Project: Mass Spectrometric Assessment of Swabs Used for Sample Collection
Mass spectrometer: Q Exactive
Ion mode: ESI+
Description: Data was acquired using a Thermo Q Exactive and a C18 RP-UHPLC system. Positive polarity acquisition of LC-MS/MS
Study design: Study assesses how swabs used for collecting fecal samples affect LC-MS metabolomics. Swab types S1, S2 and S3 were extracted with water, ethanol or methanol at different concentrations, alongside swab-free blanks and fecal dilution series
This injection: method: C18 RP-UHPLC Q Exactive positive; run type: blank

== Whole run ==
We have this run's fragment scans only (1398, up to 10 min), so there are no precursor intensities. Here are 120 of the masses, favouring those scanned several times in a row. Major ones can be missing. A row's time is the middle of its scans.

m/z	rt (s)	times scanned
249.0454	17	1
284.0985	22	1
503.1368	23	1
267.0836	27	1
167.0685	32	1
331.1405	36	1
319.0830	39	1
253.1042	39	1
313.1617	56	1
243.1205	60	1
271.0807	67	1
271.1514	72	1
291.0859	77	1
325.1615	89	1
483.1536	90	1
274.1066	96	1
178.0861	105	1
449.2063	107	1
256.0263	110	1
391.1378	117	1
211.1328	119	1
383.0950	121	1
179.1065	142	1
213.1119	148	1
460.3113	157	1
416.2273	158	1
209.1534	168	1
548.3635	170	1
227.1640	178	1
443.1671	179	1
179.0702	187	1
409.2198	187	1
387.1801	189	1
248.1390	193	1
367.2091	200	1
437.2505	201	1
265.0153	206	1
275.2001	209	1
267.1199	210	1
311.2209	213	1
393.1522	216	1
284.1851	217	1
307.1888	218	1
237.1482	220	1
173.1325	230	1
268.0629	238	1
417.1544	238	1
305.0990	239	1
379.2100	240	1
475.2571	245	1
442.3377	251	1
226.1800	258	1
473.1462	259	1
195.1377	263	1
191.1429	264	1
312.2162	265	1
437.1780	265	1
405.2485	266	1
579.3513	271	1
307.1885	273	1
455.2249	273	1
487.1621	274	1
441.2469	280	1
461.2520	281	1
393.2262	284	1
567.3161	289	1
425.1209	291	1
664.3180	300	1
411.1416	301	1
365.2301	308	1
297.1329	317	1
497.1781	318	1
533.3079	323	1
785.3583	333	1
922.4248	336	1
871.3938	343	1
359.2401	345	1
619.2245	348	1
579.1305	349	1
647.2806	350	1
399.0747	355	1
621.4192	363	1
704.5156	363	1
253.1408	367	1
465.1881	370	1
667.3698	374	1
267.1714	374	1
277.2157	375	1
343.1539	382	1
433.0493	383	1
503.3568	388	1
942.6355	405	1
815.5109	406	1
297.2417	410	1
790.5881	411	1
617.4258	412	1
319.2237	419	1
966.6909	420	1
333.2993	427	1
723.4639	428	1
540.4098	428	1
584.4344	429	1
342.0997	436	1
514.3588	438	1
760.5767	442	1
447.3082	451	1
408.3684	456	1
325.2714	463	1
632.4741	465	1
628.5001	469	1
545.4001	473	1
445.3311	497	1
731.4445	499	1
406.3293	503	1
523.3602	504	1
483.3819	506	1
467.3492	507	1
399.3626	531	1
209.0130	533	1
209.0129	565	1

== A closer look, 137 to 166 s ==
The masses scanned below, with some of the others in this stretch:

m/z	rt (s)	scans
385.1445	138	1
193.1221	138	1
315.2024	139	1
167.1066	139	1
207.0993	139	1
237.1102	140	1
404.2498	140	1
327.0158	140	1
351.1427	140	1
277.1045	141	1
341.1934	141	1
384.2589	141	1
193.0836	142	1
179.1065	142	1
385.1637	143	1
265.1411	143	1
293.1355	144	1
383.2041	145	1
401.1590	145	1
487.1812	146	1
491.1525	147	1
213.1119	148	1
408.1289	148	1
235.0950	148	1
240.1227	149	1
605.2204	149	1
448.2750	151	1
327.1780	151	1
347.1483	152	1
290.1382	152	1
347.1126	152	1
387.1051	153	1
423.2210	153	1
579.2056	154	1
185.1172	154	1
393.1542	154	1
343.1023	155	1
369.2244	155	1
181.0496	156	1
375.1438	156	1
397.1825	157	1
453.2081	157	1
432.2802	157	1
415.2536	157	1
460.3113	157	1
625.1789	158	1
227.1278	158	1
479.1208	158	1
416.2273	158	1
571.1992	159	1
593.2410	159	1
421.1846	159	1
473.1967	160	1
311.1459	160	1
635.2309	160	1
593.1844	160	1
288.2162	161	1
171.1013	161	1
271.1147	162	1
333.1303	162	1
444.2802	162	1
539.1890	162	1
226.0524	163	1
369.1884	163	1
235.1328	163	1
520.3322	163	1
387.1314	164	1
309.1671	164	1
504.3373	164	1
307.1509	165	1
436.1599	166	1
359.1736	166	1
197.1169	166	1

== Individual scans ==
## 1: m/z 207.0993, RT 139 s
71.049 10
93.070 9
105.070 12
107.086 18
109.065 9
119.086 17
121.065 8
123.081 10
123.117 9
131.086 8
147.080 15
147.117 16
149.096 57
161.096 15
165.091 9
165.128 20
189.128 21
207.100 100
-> Tentative composition C10H16NaO3+. Confidence 0.77.

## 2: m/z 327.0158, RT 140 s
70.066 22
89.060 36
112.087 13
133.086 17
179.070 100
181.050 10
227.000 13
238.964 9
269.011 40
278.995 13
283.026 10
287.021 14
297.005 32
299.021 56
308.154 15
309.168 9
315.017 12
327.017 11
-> Precursor loses CO to 299.021, CH2O to 297.005, CO2 to 283.026. Fragments with one fitting formula: 112.087 C5H10N3+, 89.060 C4H9O2+, 70.066 C4H8N+. Possible markers: 89.060 (polyethylene glycol unit), 70.066 (proline immonium).

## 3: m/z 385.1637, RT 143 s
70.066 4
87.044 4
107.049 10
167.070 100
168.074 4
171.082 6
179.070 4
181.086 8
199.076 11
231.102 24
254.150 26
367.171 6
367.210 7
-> Ion C22H25O6+, likely [M+H]+ of C22H24O6; structure open. Confidence 0.73.

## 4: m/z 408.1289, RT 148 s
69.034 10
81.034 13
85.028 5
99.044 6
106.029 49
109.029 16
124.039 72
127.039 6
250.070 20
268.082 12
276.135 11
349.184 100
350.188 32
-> Ion C19H22NO9+, likely [M+H]+ of C19H21NO9; structure open. Confidence 0.97. Likely class: Organooxygen compounds.
Ranked candidates for C19H21NO9 [M+H]+:
- 0.09 COc1cc(O)ccc1OC1OC(COC(=O)c2cccnc2)C(O)C(O)C1O (in silico)
- 0.03 COc1cc(OC2OC(COC(=O)c3cccnc3)C(O)C(O)C2O)ccc1O (in silico)
- 0.88 none of these

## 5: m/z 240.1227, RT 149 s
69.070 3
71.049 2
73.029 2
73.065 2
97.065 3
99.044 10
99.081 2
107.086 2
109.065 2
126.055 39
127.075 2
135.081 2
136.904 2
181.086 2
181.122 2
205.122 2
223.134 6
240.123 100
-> Ion C12H18NO4+, likely [M+H]+ of C12H17NO4; structure open. Confidence 0.79.

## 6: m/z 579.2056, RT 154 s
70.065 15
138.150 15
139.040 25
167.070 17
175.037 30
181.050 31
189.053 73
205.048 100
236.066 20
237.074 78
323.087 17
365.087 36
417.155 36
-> Precursor loses C6H10O5 to 417.155. Fragments with one fitting formula: 139.040 C7H7O3+, 70.065 C4H8N+.

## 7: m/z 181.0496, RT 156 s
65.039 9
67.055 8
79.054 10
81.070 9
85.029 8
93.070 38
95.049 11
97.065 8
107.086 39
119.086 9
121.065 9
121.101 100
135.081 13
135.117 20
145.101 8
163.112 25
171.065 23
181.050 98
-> Precursor loses C3H2O3 to 95.049. Composition C9H9O4+; not identified further. Much of the strong signal is not assigned to this ion.

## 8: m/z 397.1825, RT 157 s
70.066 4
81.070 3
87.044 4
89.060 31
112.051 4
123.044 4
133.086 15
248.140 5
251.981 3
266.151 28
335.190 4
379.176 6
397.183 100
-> Fragments with one fitting formula: 133.086 C6H13O3+, 123.044 C7H7O2+, 89.060 C4H9O2+, 87.044 C4H7O2+, 70.066 C4H8N+. Possible markers: 133.086 (polyethylene glycol unit), 89.060 (polyethylene glycol unit).

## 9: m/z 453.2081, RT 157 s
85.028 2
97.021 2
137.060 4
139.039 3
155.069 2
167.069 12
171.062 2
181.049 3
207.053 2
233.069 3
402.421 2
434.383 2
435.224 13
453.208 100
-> Tentative composition C18H38KO10+. This ion alone may not settle the call.

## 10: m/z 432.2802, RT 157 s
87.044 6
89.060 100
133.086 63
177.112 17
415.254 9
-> [M+NH4]+ of C18H38O10, probably Nonaethylene glycol, OCCOCCOCCOCCOCCOCCOCCOCCOCCO. Confidence 0.88. Likely class: Organooxygen compounds.
Ranked candidates for C18H38O10 [M+NH4]+:
- 0.88 Nonaethylene glycol, OCCOCCOCCOCCOCCOCCOCCOCCOCCO
- 0.12 none of these

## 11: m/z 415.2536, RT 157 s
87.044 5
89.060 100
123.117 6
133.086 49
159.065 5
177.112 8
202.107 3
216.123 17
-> Comes out with scan 10, and the two masses fit one molecule, C18H38O10, as [M+NH4]+ there and [M+H]+ here. Level 3: C18H38O10 | [M+H]+ | Nonaethylene glycol or isomer | OCCOCCOCCOCCOCCOCCOCCOCCOCCO. Compound class: Organooxygen compounds.

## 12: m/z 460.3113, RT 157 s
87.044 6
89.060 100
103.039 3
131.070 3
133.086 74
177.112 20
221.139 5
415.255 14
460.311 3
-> Precursor loses C2H7N to 415.255. [M+NH4]+ of C20H42O10; best candidate, uncertain: PEG-10EO, CCOCCOCCOCCOCCOCCOCCOCCOCCOCCO. Confidence 0.55. Likely class: Organooxygen compounds.
Ranked candidates for C20H42O10 [M+NH4]+:
- 0.55 PEG-10EO, CCOCCOCCOCCOCCOCCOCCOCCOCCOCCO
- 0.45 none of these

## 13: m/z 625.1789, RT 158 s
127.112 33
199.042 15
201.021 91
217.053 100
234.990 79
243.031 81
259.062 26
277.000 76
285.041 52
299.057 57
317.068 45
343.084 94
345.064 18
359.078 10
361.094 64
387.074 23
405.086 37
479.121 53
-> Precursor loses C6H10O4 to 479.121. Fragments with one fitting formula: 127.112 C8H15O+.

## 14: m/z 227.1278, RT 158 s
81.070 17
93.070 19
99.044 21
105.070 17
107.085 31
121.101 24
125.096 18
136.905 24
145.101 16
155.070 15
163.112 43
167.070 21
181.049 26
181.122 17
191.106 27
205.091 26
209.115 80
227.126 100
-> Precursor loses 2 H2O to 191.106, CH2O2 to 181.122, CH2O2 + H2O to 163.112, C6H10O4 to 81.070. Fragments with one fitting formula: 163.112 C11H15O+, 121.101 C9H13+, 107.085 C8H11+, 99.044 C5H7O2+, 93.070 C7H9+.

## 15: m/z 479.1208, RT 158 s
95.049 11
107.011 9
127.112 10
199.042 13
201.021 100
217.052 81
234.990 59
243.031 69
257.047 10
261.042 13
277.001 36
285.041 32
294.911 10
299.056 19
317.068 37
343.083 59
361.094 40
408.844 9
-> Precursor loses C6H10O5 to 317.068. Fragments with one fitting formula: 127.112 C8H15O+, 95.049 C6H7O+.

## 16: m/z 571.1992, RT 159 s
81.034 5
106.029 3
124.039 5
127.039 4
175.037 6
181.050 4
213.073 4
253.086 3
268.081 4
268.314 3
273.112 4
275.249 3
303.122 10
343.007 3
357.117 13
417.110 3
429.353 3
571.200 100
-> Ion C24H36NaO14+, likely [M+Na]+ of C24H36O14; structure open. A better scan would help confirm this. Confidence 0.80.

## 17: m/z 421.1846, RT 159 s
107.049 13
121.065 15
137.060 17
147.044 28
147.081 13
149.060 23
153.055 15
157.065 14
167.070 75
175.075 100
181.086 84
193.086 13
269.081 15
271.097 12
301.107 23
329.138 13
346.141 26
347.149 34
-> Ion C22H29O8+, likely [M+H]+ of C22H28O8; structure open. Confidence 0.84.

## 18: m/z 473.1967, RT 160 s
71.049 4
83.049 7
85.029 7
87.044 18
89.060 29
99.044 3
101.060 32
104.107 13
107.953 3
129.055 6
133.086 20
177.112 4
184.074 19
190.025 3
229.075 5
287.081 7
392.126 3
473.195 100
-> Fragments with one fitting formula: 133.086 C6H13O3+, 104.107 C5H14NO+, 101.060 C5H9O2+, 89.060 C4H9O2+, 87.044 C4H7O2+. Possible markers: 133.086 (polyethylene glycol unit), 104.107 (choline), 89.060 (polyethylene glycol unit). Candidate ion formulas, none certain: C17H33N2O13+ 0.47.

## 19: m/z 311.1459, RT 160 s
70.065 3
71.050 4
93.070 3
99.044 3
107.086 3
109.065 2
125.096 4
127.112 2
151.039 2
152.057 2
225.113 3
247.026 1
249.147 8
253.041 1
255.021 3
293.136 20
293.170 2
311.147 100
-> Precursor loses H2O to 293.136. Fragments with one fitting formula: 125.096 C8H13O+, 107.086 C8H11+, 93.070 C7H9+, 71.050 C4H7O+, 70.065 C4H8N+. Possible markers: 70.065 (proline immonium).

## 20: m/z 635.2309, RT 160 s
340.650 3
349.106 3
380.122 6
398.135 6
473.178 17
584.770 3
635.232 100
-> Precursor loses C6H10O5 to 473.178. Candidate ion formulas, none certain: C29H40NaO14+ 0.39; C35H39O9S+ 0.08.

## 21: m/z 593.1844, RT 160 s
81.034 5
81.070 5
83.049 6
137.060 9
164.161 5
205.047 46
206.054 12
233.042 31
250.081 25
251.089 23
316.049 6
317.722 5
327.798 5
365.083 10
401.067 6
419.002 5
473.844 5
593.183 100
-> Ion C26H34NaO14+, likely [M+Na]+ of C26H34O14; structure open. Confidence 0.72.

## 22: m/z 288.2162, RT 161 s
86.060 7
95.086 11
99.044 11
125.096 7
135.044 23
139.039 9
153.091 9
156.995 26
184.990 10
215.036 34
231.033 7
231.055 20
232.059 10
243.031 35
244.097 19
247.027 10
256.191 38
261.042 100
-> Precursor loses CH4O to 256.191. Tentative composition C15H30NO4+. Much of the strong signal is not assigned to this ion.

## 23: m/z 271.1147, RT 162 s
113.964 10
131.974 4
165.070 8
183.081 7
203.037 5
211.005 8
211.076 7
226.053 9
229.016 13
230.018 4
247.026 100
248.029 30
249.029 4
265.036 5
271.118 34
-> Composition C11H20NaO6+; not identified further. This ion alone may not settle the call. Much of the strong signal is not assigned to this ion.

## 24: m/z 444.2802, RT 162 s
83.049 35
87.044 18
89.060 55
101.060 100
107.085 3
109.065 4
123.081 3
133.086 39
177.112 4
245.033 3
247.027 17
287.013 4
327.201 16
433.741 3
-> Ion C19H42NO10+, likely [M+NH4]+ of C19H38O10; structure open. Confidence 0.80.

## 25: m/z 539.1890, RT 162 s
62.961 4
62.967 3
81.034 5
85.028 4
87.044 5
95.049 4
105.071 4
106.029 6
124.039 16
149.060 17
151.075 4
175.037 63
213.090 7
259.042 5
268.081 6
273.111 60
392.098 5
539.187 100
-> Fragments with one fitting formula: 124.039 C6H6NO2+, 105.071 C8H9+, 95.049 C6H7O+, 87.044 C4H7O2+, 81.034 C5H5O+.

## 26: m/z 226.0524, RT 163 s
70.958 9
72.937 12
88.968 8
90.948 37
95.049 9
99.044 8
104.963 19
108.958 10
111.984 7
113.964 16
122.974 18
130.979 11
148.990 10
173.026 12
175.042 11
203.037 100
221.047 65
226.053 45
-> Probably not a sample metabolite as such: iron adduct ion, FeC9H16NO2+. Confidence 0.85.

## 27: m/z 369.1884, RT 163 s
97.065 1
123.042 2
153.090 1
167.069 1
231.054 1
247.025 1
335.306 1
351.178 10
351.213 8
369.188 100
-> Precursor loses H2O to 351.178. Tentative composition C17H30NaO7+. Confidence 0.65.

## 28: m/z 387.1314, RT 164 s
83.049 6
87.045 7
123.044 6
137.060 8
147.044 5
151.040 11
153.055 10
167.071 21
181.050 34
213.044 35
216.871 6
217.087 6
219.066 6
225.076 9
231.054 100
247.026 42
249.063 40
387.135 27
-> Fragments with one fitting formula: 153.055 C8H9O3+, 87.045 C4H7O2+, 83.049 C5H7O+.

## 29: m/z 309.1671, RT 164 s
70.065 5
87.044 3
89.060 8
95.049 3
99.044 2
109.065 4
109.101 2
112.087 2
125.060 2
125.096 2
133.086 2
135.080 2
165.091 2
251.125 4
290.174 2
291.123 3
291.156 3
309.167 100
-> Precursor loses H2O to 291.156. Fragments with one fitting formula: 109.065 C7H9O+, 95.049 C6H7O+, 89.060 C4H9O2+, 87.044 C4H7O2+, 70.065 C4H8N+. Possible markers: 89.060 (polyethylene glycol unit), 70.065 (proline immonium).

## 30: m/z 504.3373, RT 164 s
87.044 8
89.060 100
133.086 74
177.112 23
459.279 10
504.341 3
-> Precursor loses C2H7N to 459.279. [M+NH4]+ of C22H46O11; best candidate, uncertain: CCOCCOCCOCCOCCOCCOCCOCCOCCOCCOCCO. Confidence 0.64. Likely class: Organooxygen compounds.
Ranked candidates for C22H46O11 [M+NH4]+:
- 0.64 CCOCCOCCOCCOCCOCCOCCOCCOCCOCCOCCO
- 0.03 OCCOCCOCCOCCOCCCCOCCOCCOCCOCCOCCO
- 0.33 none of these

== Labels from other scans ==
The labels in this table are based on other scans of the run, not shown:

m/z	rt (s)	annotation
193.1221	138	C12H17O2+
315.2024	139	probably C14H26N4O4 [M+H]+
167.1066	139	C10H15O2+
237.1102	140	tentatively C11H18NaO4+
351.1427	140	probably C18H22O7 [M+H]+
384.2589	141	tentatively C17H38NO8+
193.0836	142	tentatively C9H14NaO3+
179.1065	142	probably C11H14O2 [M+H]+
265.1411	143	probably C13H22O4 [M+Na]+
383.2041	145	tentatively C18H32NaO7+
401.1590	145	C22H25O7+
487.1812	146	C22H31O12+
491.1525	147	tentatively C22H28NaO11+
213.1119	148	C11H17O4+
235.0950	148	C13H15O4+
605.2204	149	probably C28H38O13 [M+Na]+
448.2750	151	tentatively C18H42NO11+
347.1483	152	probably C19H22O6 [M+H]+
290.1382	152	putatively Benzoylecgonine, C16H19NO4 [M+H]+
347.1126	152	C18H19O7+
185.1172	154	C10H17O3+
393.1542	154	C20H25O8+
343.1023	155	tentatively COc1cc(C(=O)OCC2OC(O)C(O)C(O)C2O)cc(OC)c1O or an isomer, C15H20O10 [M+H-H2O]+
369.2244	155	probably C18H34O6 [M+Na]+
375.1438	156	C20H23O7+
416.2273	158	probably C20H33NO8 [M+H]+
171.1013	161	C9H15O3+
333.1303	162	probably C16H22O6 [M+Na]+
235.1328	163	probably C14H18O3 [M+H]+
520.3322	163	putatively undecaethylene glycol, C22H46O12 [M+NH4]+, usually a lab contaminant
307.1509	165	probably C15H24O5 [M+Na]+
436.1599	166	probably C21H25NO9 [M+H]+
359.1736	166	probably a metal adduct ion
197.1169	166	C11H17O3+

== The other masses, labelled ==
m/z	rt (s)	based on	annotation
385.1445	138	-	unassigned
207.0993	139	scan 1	tentatively C10H16NaO3+
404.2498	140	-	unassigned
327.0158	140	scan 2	unassigned
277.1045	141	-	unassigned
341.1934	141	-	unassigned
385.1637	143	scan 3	probably C22H24O6 [M+H]+
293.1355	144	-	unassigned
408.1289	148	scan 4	probably C19H21NO9 [M+H]+
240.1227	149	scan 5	probably C12H17NO4 [M+H]+
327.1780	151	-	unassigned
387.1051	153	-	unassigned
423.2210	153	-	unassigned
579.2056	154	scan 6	unassigned
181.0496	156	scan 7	probably C9H9O4+ (the spectrum may be mixed)
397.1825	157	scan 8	unassigned
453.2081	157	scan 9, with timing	probably [M+K]+ of the molecule that gives 432.2802 (likely Nonaethylene glycol), usually a lab contaminant
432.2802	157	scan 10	likely Nonaethylene glycol, C18H38O10 [M+NH4]+, usually a lab contaminant
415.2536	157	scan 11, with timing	probably [M+H]+ of the molecule that gives 432.2802 (likely Nonaethylene glycol), usually a lab contaminant
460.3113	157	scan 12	tentatively PEG-10EO, C20H42O10 [M+NH4]+, usually a lab contaminant
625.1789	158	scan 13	unassigned
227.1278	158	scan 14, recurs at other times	unassigned (perhaps background, or a peak's tail)
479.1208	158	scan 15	unassigned
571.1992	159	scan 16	probably C24H36O14 [M+Na]+
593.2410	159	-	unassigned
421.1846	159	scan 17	probably C22H28O8 [M+H]+
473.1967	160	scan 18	unassigned
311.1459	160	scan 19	unassigned
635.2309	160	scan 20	unassigned
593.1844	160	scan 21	probably C26H34O14 [M+Na]+
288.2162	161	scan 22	tentatively C15H30NO4+ (the spectrum may be mixed)
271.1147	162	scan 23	probably C11H20NaO6+ (the spectrum may be mixed)
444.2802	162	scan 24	probably C19H38O10 [M+NH4]+
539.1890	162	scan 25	unassigned
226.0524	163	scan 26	probably an iron adduct ion
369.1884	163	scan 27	tentatively C17H30NaO7+
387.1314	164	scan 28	unassigned
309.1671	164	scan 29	unassigned
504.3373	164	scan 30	tentatively CCOCCOCCOCCOCCOCCOCCOCCOCCOCCOCCO, C22H46O11 [M+NH4]+, usually a lab contaminant

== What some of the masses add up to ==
- At 157 s, 3 masses probably come from one molecule, likely Nonaethylene glycol (C18H38O10), usually a lab contaminant: 432.2802 [M+NH4]+, 415.2536 [M+H]+ and 453.2081 [M+K]+.